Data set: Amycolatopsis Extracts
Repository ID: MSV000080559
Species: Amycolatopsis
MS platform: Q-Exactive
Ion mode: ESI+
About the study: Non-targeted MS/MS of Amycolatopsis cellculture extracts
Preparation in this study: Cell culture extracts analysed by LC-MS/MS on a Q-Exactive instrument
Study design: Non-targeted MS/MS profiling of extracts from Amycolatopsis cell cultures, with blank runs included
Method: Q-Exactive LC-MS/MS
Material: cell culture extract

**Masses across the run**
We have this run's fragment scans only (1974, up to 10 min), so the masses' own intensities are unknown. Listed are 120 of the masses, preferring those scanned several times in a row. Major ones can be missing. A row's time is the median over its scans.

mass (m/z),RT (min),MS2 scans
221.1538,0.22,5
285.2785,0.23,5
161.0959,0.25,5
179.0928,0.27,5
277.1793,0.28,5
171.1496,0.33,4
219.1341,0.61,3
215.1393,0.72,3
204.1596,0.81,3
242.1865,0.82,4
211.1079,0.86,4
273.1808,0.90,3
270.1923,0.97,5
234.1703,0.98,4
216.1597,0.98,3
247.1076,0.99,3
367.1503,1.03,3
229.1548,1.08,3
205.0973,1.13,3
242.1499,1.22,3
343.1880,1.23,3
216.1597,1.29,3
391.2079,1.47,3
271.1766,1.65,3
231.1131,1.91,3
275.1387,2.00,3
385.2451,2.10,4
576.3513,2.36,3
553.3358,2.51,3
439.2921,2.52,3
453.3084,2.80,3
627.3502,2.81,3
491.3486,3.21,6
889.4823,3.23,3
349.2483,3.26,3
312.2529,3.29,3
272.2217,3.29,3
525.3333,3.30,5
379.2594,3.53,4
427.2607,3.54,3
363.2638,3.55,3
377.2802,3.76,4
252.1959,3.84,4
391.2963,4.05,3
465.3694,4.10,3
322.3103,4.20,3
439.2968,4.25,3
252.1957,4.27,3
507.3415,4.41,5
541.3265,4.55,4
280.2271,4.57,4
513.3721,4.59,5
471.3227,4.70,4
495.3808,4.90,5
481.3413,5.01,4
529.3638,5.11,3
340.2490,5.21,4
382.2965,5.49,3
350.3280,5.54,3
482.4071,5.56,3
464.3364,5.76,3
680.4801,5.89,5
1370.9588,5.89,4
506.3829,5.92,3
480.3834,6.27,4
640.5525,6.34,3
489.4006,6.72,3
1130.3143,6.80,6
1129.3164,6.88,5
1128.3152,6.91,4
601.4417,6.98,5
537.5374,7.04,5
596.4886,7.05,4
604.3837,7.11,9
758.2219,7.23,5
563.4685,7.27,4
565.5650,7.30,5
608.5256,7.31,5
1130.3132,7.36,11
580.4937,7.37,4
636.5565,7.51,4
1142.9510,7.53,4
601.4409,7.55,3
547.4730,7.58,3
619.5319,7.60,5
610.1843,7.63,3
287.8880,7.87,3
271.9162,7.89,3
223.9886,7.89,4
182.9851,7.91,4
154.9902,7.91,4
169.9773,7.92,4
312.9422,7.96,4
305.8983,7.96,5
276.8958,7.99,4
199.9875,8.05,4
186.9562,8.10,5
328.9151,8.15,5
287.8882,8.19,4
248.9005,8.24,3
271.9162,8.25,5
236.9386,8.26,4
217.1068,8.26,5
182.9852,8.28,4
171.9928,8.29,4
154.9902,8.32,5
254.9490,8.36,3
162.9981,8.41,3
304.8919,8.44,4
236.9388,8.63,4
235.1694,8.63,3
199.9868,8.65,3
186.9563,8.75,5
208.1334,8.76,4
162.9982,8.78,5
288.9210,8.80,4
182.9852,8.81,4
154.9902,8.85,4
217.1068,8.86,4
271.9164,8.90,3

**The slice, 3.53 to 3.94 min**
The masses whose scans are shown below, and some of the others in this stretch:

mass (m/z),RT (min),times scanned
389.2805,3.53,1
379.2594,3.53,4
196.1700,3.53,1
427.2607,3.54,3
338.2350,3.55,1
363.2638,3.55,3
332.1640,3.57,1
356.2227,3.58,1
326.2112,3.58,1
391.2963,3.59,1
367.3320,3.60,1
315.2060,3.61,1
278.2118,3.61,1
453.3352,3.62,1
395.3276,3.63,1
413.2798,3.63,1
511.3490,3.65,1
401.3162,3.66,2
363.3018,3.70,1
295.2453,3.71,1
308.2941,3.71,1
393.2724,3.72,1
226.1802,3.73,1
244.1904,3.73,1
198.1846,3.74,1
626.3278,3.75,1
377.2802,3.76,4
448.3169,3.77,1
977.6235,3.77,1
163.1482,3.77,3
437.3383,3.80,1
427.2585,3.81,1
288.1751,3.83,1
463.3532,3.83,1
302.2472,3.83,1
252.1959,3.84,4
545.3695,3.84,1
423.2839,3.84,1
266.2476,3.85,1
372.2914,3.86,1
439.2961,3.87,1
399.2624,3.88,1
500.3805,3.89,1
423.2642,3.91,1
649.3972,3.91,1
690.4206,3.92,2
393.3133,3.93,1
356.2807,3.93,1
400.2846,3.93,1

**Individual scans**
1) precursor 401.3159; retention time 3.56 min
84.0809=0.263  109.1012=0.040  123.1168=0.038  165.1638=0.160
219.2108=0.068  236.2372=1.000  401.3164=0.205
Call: Ion formula probably C25H41N2O2+.
Fragment ions:
- 84.0809 C5H10N+
- 165.1638 C12H21+
- 219.2108 C16H27+
- 236.2372 C16H30N+
- 401.3164 precursor

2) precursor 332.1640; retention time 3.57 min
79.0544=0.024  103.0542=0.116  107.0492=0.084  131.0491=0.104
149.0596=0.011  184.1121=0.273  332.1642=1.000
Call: Likely formula C22H22NO2 ([M]+, ion C22H22NO2+).
Fragment ions:
- 79.0544 C6H7+
- 103.0542 C8H7+
- 107.0492 C7H7O+
- 131.0491 C9H7O+
- 149.0596 C9H9O2+
- 184.1121 C13H14N+
- 332.1642 precursor

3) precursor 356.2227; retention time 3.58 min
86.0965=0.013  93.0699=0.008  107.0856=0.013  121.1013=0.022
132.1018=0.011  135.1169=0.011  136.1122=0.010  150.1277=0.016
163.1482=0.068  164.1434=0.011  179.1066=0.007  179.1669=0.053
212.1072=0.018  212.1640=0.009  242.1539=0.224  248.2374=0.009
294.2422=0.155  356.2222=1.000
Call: Fragments with one fitting formula: 163.1482 C12H19+, 150.1277 C10H16N+, 121.1013 C9H13+, 107.0856 C8H11+, 86.0965 C5H12N+.

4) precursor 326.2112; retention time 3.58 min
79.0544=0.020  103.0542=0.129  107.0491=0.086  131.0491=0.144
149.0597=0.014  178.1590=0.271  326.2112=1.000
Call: Composition C21H28NO2+; not identified further.
Fragment ions:
- 79.0544 C6H7+
- 103.0542 C8H7+
- 107.0491 C7H7O+
- 131.0491 C9H7O+
- 149.0597 C9H9O2+
- 178.1590 C12H20N+
- 326.2112 precursor

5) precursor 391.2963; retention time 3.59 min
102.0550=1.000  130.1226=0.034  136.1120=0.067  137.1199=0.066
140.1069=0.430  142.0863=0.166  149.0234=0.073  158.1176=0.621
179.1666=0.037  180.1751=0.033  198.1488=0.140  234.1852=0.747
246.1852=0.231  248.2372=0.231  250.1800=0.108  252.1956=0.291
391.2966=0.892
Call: Likely formula C23H38N2O3 ([M+H]+, ion C23H39N2O3+).
Fragment ions:
- 102.0550 C4H8NO2+
- 136.1120 C9H14N+
- 140.1069 C8H14NO+
- 142.0863 C7H12NO2+
- 149.0234 C8H5O3+
- 158.1176 C8H16NO2+
- 198.1488 C11H20NO2+
- 234.1852 C15H24NO+
- 246.1852 C16H24NO+
- 248.2372 C17H30N+
- 250.1800 C15H24NO2+
- 252.1956 C15H26NO2+
- 391.2966 precursor

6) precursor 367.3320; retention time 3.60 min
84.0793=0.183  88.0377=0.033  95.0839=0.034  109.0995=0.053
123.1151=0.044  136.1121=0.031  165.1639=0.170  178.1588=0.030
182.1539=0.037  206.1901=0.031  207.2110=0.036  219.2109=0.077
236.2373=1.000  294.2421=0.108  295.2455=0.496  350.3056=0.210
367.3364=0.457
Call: Likely formula C22H42N2O2 ([M+H]+, ion C22H43N2O2+).
Fragment ions:
- 165.1639 C12H21+
- 219.2109 C16H27+
- 236.2373 C16H30N+
- 294.2421 C18H32NO2+
- 350.3056 C22H40NO2+
- 367.3364 precursor

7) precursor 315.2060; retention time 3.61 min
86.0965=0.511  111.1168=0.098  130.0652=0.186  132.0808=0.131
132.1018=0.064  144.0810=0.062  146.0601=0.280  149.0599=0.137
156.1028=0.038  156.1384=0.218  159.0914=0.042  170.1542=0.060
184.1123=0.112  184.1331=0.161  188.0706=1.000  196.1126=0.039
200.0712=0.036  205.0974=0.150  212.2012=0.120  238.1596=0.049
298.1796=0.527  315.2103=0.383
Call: Level 3: C19H26N2O2 | [M+H]+ | *NC(Cc1c[nH]c2ccccc12)C(=O)O with * = one 8:1 alkyl chain or isomer.
Fragment ions:
- 111.1168 C8H15+
- 130.0652 C9H8N+
- 132.0808 C9H10N+
- 144.0810 C10H10N+
- 146.0601 C9H8NO+
- 156.1384 C9H18NO+
- 159.0914 C10H11N2+
- 184.1331 C10H18NO2+
- 188.0706 C11H10NO2+
- 200.0712 C12H10NO2+
- 205.0974 C11H13N2O2+
- 238.1596 C17H20N+
- 298.1796 C19H24NO2+
- 315.2103 precursor

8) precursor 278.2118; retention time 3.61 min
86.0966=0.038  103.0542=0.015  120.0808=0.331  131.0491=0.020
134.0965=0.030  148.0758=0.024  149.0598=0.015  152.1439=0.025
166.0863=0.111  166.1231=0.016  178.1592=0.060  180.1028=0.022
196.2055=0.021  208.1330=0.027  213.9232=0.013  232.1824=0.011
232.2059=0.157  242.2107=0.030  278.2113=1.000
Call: Likely formula C17H27NO2 ([M+H]+, ion C17H28NO2+). Class: Carboxylic acids and derivatives.
Fragment ions:
- 86.0966 C5H12N+
- 103.0542 C8H7+
- 120.0808 C8H10N+
- 131.0491 C9H7O+
- 134.0965 C9H12N+
- 148.0758 C9H10NO+
- 149.0598 C9H9O2+
- 152.1439 C10H18N+
- 166.0863 C9H12NO2+
- 166.1231 C10H16NO+
- 178.1592 C12H20N+
- 180.1028 C10H14NO2+
- 196.2055 C13H26N+
- 208.1330 C12H18NO2+
- 232.2059 C16H26N+
- 278.2113 precursor

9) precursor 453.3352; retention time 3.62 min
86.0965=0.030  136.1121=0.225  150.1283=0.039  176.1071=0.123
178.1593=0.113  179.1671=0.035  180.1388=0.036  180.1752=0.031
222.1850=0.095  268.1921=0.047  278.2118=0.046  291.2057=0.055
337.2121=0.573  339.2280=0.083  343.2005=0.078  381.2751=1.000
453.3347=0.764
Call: Fragments with one fitting formula: 136.1121 C9H14N+. Candidate ion formulas, none certain: C25H45N2O5+, score 0.10.

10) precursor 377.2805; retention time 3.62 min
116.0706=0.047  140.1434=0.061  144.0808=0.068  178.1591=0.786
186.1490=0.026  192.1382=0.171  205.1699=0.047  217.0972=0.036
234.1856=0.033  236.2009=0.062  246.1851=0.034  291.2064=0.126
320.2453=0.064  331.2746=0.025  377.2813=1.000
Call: Likely formula C22H36N2O3 ([M+H]+, ion C22H37N2O3+).
Fragment ions:
- 116.0706 C5H10NO2+
- 140.1434 C9H18N+
- 144.0808 C10H10N+
- 178.1591 C12H20N+
- 192.1382 C12H18NO+
- 205.1699 C13H21N2+
- 234.1856 C15H24NO+
- 236.2009 C15H26NO+
- 246.1851 C16H24NO+
- 291.2064 C17H27N2O2+
- 377.2813 precursor

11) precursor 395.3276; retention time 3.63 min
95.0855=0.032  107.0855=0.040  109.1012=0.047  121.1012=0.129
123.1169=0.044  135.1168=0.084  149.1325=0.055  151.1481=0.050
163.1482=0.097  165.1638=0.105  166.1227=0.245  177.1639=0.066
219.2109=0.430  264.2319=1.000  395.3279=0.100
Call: Ion formula probably C23H43N2O3+.
Fragment ions:
- 109.1012 C8H13+
- 121.1012 C9H13+
- 123.1169 C9H15+
- 135.1168 C10H15+
- 149.1325 C11H17+
- 151.1481 C11H19+
- 163.1482 C12H19+
- 165.1638 C12H21+
- 166.1227 C10H16NO+
- 177.1639 C13H21+
- 219.2109 C16H27+
- 264.2319 C17H30NO+
- 395.3279 precursor

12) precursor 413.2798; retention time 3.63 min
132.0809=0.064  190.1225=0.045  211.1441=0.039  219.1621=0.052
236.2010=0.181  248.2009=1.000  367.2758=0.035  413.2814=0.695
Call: Elutes with scan 5, and together they fit one molecule, C23H38N2O3, as [M+H]+ there and [M+Na]+ here. From this scan alone: Likely formula C25H36N2O3 ([M+H]+, ion C25H37N2O3+).
Fragment ions:
- 132.0809 C9H10N+
- 190.1225 C12H16NO+
- 236.2010 C15H26NO+
- 248.2009 C16H26NO+
- 413.2814 precursor

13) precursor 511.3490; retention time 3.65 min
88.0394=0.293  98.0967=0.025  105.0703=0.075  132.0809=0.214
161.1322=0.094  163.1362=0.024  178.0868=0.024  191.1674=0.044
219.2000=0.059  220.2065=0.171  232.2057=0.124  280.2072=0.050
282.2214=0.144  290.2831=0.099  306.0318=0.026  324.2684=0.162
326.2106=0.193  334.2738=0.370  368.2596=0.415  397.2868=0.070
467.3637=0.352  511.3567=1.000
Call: Fragments with one fitting formula: 161.1322 C12H17+, 132.0809 C9H10N+, 105.0703 C8H9+, 98.0967 C6H12N+, 88.0394 C3H6NO2+.

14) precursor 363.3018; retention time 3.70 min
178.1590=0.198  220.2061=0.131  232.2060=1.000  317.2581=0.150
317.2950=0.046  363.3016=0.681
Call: Likely formula C22H38N2O2 ([M+H]+, ion C22H39N2O2+).
Fragment ions:
- 178.1590 C12H20N+
- 220.2061 C15H26N+
- 232.2060 C16H26N+
- 317.2581 C20H33N2O+
- 317.2950 C21H37N2+
- 363.3016 precursor

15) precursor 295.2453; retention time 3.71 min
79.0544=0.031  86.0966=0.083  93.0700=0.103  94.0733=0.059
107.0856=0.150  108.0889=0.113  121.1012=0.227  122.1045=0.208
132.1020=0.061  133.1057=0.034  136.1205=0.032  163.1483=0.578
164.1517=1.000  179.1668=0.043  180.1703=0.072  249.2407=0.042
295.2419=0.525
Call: Ion formula probably C18H32NO2+. What was isolated is the M+1 isotope of that ion.

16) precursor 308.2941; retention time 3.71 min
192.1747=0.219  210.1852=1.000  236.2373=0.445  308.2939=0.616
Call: Likely formula C20H37NO ([M+H]+, ion C20H38NO+).
Fragment ions:
- 192.1747 C13H22N+
- 210.1852 C13H24NO+
- 236.2373 C16H30N+
- 308.2939 precursor
Ranked candidates for C20H37NO [M+H]+:
- 7-[hex-5-ynyl(2-methylhexyl)amino]heptan-2-one, C#CCCCCN(CCCCCC(C)=O)CC(C)CCCC (10%)
- 2-[6-(2-butylcyclopentyl)hexyl]-4,4-dimethyl-5H-1,3-oxazole, CCCCC1CCCC1CCCCCCC1=NC(C)(C)CO1 (5%)
- 4,4-dimethyl-2-[(E)-pentadec-8-enyl]-5H-1,3-oxazole, CCCCCCC=CCCCCCCCC1=NC(C)(C)CO1 (4%)
- not listed (81%)

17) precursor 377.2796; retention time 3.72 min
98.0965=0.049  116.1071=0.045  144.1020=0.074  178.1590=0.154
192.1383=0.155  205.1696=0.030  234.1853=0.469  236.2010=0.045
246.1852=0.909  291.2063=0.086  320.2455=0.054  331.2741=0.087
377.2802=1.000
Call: Likely formula C22H36N2O3 ([M+H]+, ion C22H37N2O3+). Class: Carboxylic acids and derivatives.
Fragment ions:
- 98.0965 C6H12N+
- 116.1071 C6H14NO+
- 144.1020 C7H14NO2+
- 178.1590 C12H20N+
- 192.1383 C12H18NO+
- 234.1853 C15H24NO+
- 236.2010 C15H26NO+
- 246.1852 C16H24NO+
- 291.2063 C17H27N2O2+
- 331.2741 C21H35N2O+
- 377.2802 precursor

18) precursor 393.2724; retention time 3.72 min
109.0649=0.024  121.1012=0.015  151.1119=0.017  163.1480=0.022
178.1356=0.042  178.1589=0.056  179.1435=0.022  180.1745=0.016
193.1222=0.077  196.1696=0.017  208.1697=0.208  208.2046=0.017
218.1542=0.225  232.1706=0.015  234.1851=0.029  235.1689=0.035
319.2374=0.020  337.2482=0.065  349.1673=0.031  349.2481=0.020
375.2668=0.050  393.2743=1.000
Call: Fragments with one fitting formula: 163.1480 C12H19+, 151.1119 C10H15O+, 121.1012 C9H13+.

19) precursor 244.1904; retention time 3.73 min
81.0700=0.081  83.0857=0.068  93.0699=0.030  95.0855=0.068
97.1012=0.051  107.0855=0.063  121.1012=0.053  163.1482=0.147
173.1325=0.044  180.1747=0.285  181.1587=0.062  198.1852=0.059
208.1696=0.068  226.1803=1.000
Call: Likely formula C13H25NO3 ([M+H]+, ion C13H26NO3+).
Fragment ions:
- 81.0700 C6H9+
- 83.0857 C6H11+
- 95.0855 C7H11+
- 97.1012 C7H13+
- 107.0855 C8H11+
- 121.1012 C9H13+
- 163.1482 C12H19+
- 173.1325 C13H17+
- 180.1747 C12H22N+
- 181.1587 C12H21O+
- 198.1852 C12H24NO+
- 208.1696 C13H22NO+
- 226.1803 C13H24NO2+
Ranked candidates for C13H25NO3 [M+H]+:
- 13-amino-13-oxotridecanoic acid, NC(=O)CCCCCCCCCCCC(=O)O (in silico) (21%)
- not listed (79%)

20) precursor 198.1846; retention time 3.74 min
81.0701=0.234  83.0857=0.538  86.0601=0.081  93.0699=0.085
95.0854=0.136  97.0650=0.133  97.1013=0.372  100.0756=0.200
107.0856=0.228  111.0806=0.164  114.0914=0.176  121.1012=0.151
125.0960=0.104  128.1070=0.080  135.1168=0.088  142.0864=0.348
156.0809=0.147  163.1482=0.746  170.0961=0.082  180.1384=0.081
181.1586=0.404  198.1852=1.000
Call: Level 3: related to the [M+H-H2O]+ ion of 3-hydroxylauric acid, CCCCCCCCCC(O)CC(=O)O, with +HN -O (-0.9840 Da). That gives C12H24NO+. Suggests O replaced by NH (such as acid to amide). The scaffold is a hypothesis.
Fragment ions:
- 81.0701 C6H9+
- 83.0857 C6H11+
- 86.0601 C4H8NO+
- 93.0699 C7H9+
- 95.0854 C7H11+
- 97.0650 C6H9O+
- 97.1013 C7H13+
- 100.0756 C5H10NO+
- 107.0856 C8H11+
- 111.0806 C7H11O+
- 114.0914 C6H12NO+
- 121.1012 C9H13+
- 125.0960 C8H13O+
- 128.1070 C7H14NO+
- 135.1168 C10H15+
- 163.1482 C12H19+
- 181.1586 C12H21O+
- 198.1852 precursor

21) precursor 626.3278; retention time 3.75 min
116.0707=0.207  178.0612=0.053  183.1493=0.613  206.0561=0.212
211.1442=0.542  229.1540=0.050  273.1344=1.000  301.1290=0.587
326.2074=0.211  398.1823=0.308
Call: Likely formula C31H43N7O7 ([M+H]+, ion C31H44N7O7+).
Fragment ions:
- 116.0707 C5H10NO2+
- 178.0612 C8H8N3O2+
- 183.1493 C10H19N2O+
- 206.0561 C9H8N3O3+
- 211.1442 C11H19N2O2+
- 229.1540 C11H21N2O3+
- 398.1823 C20H24N5O4+

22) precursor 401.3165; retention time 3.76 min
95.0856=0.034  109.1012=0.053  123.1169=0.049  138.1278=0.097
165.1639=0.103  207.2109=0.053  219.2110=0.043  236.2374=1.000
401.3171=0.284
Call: Ion formula probably C25H41N2O2+.
Fragment ions:
- 109.1012 C8H13+
- 123.1169 C9H15+
- 138.1278 C9H16N+
- 165.1639 C12H21+
- 207.2109 C15H27+
- 219.2110 C16H27+
- 236.2374 C16H30N+
- 401.3171 precursor

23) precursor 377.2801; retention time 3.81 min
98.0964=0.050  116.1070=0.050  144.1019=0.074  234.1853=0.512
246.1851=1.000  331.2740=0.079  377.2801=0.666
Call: Likely formula C22H36N2O3 ([M+H]+, ion C22H37N2O3+). Class: Carboxylic acids and derivatives.
Fragment ions:
- 98.0964 C6H12N+
- 116.1070 C6H14NO+
- 144.1019 C7H14NO2+
- 234.1853 C15H24NO+
- 246.1851 C16H24NO+
- 331.2740 C21H35N2O+
- 377.2801 precursor

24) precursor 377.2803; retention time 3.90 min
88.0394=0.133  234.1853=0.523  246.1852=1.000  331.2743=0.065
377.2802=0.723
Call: Likely formula C22H36N2O3 ([M+H]+, ion C22H37N2O3+).
Fragment ions:
- 88.0394 C3H6NO2+
- 234.1853 C15H24NO+
- 246.1852 C16H24NO+
- 331.2743 C21H35N2O+
- 377.2802 precursor

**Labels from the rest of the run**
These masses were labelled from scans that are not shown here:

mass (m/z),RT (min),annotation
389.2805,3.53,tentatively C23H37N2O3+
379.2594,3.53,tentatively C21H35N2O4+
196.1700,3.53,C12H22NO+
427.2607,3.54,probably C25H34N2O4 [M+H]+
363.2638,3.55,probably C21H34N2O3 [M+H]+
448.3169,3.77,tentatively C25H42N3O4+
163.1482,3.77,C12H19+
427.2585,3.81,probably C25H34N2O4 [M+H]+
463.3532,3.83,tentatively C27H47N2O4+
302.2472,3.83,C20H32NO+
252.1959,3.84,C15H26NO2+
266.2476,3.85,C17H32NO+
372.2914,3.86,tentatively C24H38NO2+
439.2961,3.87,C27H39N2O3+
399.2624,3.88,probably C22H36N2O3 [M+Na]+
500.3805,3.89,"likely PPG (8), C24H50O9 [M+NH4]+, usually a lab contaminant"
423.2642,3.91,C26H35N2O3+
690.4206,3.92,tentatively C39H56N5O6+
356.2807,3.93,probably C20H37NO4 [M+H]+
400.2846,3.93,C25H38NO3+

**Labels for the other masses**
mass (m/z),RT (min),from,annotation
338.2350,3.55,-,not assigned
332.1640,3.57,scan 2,probably C22H22NO2 [M]+
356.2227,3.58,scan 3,not assigned
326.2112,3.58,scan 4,C21H28NO2+
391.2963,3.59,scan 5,probably C23H38N2O3 [M+H]+
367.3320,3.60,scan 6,probably C22H42N2O2 [M+H]+
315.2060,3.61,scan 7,probably C19H26N2O2 [M+H]+
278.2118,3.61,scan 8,probably C17H27NO2 [M+H]+
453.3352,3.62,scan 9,not assigned
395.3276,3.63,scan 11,tentatively C23H43N2O3+
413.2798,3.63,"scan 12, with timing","probably C25H36N2O3 [M+H]+, though it may just be [M+Na]+ of the molecule that gives 391.2963 (C23H38N2O3)"
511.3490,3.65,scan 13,not assigned
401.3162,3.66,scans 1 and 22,tentatively C25H41N2O2+
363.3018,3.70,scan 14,probably C22H38N2O2 [M+H]+
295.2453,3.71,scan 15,perhaps an isotope peak of C18H32NO2+
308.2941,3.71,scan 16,probably C20H37NO [M+H]+
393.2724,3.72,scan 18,not assigned
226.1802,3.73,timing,probably [M+H-H2O]+ of the molecule that gives 244.1904 (C13H25NO3)
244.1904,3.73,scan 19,probably C13H25NO3 [M+H]+
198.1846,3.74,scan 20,C12H24NO+
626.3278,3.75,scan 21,probably C31H43N7O7 [M+H]+
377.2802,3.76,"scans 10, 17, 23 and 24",probably C22H36N2O3 [M+H]+
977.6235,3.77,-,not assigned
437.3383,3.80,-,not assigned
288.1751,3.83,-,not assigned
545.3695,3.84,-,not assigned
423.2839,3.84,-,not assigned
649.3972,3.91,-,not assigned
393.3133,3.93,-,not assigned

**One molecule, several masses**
- At 3.73 min, 2 masses probably come from one molecule, C13H25NO3: 244.1904 [M+H]+ and 226.1802 [M+H-H2O]+.